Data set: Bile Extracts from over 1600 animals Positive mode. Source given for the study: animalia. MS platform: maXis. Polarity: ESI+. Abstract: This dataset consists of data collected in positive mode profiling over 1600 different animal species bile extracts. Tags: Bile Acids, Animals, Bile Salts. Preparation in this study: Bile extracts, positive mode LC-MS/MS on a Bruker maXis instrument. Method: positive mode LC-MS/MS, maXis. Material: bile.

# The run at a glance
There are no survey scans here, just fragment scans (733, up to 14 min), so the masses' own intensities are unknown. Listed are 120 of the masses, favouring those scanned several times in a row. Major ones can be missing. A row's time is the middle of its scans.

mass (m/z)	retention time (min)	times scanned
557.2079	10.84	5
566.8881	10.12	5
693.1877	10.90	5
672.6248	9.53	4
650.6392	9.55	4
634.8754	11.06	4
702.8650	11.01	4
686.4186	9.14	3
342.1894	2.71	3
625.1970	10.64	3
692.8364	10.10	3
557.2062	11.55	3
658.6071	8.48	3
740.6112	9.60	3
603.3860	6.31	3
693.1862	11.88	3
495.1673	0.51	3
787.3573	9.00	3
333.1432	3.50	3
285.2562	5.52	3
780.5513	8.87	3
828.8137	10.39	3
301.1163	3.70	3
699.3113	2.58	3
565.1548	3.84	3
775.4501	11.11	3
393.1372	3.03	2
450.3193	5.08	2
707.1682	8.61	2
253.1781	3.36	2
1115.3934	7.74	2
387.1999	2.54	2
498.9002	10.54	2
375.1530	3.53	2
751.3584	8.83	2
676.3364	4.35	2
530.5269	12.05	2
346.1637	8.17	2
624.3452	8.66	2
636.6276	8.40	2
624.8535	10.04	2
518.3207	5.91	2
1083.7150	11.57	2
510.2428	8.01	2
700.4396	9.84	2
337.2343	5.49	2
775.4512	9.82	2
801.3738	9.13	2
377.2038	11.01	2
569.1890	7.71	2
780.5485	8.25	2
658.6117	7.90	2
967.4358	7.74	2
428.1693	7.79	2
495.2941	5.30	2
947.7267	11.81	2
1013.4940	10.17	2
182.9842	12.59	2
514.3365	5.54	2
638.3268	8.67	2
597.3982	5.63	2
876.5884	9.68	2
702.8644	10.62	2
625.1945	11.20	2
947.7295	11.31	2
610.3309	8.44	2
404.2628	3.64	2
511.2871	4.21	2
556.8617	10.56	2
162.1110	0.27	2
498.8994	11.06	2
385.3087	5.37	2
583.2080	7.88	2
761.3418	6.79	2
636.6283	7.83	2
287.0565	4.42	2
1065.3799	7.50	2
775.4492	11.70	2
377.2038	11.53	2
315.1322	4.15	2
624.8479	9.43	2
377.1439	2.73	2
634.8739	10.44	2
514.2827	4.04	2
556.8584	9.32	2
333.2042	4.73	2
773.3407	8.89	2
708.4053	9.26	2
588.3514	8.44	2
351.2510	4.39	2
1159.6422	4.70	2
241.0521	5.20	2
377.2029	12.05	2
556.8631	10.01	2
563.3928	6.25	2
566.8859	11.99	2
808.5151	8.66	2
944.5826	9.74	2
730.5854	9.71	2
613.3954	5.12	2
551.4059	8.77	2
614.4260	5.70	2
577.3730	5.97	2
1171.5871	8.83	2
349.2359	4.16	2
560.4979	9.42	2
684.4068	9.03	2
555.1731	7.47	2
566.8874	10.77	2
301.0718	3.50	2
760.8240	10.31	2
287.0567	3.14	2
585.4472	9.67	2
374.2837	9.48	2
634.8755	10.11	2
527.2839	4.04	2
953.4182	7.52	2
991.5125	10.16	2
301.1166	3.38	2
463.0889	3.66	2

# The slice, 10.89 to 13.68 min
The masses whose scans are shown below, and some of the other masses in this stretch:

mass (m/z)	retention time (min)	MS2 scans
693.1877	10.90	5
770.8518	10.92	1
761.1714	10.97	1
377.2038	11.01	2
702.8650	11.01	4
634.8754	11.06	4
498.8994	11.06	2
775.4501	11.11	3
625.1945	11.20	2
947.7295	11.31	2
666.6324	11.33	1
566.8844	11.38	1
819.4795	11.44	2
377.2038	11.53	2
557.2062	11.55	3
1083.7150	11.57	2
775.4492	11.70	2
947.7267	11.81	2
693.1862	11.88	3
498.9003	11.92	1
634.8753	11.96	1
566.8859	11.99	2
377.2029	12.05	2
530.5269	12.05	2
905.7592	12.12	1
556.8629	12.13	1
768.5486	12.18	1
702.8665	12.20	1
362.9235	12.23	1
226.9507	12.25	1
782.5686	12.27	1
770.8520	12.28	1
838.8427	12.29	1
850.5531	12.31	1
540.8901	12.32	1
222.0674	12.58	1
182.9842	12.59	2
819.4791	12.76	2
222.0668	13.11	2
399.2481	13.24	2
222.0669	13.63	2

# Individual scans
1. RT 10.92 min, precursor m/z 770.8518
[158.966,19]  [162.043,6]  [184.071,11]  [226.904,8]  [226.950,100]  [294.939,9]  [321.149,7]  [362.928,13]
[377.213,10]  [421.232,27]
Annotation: Reads as salt cluster ion. This scan alone may not settle the call.

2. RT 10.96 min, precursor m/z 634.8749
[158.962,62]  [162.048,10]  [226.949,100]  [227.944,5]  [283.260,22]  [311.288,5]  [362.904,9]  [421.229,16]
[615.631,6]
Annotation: Reads as salt cluster ion. This scan alone may not settle the call.

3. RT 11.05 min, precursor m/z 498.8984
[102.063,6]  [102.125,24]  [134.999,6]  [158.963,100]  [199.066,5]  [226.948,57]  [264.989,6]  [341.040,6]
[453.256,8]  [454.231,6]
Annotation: Reads as salt cluster ion.

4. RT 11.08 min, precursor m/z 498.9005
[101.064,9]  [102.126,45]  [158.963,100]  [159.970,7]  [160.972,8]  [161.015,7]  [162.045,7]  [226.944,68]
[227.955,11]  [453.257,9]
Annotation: Reads as salt cluster ion.

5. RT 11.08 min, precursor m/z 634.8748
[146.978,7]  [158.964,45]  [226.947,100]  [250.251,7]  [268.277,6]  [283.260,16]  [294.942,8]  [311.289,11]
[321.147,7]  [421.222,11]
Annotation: Reads as salt cluster ion.

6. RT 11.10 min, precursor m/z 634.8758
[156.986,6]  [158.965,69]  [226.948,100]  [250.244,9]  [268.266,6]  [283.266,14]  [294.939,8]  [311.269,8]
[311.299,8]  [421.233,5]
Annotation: Reads as salt cluster ion.

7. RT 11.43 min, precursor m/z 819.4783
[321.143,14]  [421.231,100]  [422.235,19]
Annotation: Ion formula probably C36H78NaO14P2+.

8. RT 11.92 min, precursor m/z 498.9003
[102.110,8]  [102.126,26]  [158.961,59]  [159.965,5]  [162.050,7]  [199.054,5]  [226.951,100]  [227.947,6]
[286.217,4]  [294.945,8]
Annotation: Reads as salt cluster ion. This scan alone may not settle the call.

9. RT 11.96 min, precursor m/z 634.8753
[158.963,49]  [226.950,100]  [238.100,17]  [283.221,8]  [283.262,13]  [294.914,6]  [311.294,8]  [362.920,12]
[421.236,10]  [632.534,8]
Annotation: Reads as salt cluster ion.

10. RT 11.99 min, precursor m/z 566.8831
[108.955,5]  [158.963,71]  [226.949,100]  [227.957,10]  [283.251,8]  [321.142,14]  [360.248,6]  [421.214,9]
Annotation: Reads as inorganic or metal-containing ion.

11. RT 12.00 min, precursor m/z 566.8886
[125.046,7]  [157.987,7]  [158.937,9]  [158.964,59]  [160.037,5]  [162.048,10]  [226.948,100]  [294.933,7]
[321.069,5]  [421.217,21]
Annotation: Reads as salt cluster ion.

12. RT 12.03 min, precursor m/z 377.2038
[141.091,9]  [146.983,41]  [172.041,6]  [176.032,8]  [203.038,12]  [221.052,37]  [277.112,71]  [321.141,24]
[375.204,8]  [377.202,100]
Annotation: Mass differences fit C4H8 to 321.141. Fragments with one fitting formula: 141.091 C8H13O2+.

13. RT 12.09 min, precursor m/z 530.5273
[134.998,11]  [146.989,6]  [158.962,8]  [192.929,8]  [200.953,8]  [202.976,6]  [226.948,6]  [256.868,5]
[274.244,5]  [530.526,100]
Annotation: Reads as inorganic or metal-containing ion.

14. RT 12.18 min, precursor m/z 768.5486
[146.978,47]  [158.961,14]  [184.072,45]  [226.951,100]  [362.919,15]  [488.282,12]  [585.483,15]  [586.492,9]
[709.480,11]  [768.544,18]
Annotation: Ion formula probably C43H79NO8P+.

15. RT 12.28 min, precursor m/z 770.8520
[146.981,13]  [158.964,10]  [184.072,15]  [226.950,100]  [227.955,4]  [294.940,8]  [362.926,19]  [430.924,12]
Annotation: Reads as salt cluster ion.

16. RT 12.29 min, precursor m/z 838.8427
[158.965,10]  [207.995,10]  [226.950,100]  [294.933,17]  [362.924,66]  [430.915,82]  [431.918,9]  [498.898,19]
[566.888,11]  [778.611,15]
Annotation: Reads as salt cluster ion.

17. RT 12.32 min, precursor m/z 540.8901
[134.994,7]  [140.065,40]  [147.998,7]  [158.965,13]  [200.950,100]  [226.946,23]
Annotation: Reads as inorganic or metal-containing ion.

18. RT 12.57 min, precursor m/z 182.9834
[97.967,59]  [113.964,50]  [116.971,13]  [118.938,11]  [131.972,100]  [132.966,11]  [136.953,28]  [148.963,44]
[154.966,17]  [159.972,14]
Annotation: Reads as inorganic or metal-containing ion.

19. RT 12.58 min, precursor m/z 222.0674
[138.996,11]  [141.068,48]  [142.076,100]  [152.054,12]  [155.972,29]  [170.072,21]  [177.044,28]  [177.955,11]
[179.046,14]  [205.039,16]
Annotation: Ion formula probably C12H13ClNO+.
Peak assignments:
205.039 = C12H10ClO+
177.044 = C11H10Cl+
142.076 = C11H10+•
141.068 = C11H9+

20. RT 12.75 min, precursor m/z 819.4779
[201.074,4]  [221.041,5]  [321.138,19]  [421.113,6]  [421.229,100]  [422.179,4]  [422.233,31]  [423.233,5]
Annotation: Ion formula probably C36H78NaO14P2+.
Peak assignments:
201.074 = C9H13O5+

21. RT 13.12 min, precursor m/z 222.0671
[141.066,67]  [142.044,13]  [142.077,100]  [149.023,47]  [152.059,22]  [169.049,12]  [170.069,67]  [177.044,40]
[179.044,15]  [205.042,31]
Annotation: Composition C12H13ClNO+; not identified further. This scan alone may not settle the call. Much of the strong signal is not assigned to this ion.

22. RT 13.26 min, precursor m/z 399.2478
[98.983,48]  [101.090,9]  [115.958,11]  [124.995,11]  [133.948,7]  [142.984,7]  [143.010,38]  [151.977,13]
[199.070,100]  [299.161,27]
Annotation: Ion formula probably C18H40O7P+. Much of the strong signal is not assigned to this ion.

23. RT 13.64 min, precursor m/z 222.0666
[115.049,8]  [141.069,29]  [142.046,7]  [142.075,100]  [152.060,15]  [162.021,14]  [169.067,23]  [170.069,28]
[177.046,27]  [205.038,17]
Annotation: Composition C12H13ClNO+; not identified further. This scan alone may not settle the call. Much of the strong signal is not assigned to this ion.

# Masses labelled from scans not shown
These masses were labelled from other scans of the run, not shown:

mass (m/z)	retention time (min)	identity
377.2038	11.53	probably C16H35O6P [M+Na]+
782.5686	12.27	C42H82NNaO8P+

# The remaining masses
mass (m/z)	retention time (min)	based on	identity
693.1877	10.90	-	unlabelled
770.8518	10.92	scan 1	probably a salt cluster ion
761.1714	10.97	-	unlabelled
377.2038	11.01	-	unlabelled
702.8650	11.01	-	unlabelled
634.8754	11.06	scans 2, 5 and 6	probably a salt cluster ion
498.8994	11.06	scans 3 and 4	probably a salt cluster ion
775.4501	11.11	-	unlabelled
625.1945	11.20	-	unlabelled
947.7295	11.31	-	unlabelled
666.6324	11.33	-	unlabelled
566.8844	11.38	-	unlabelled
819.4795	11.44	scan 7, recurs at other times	tentatively C36H78NaO14P2+ (perhaps background, or a peak's tail)
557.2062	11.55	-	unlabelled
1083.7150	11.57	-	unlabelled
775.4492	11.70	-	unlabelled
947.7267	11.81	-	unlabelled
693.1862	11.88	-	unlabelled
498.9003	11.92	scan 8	probably a salt cluster ion
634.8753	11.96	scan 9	probably a salt cluster ion
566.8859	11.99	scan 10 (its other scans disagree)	probably an inorganic or metal-containing ion
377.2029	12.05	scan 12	unlabelled
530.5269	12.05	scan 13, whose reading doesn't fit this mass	unlabelled
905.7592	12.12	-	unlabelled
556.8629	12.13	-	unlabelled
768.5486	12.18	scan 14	tentatively C43H79NO8P+
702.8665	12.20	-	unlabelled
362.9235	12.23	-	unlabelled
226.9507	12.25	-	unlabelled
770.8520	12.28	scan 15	probably a salt cluster ion
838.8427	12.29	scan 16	probably a salt cluster ion
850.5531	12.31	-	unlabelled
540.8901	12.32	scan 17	probably an inorganic or metal-containing ion
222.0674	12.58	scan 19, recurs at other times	tentatively C12H13ClNO+ (perhaps background, or a peak's tail)
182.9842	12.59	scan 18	probably an inorganic or metal-containing ion
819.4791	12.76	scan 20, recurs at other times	tentatively C36H78NaO14P2+ (perhaps background, or a peak's tail)
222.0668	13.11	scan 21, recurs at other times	probably C12H13ClNO+ (the spectrum may be mixed) (perhaps background, or a peak's tail)
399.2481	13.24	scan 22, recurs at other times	tentatively C18H40O7P+ (the spectrum may be mixed) (perhaps background, or a peak's tail)
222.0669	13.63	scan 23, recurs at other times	probably C12H13ClNO+ (the spectrum may be mixed) (perhaps background, or a peak's tail)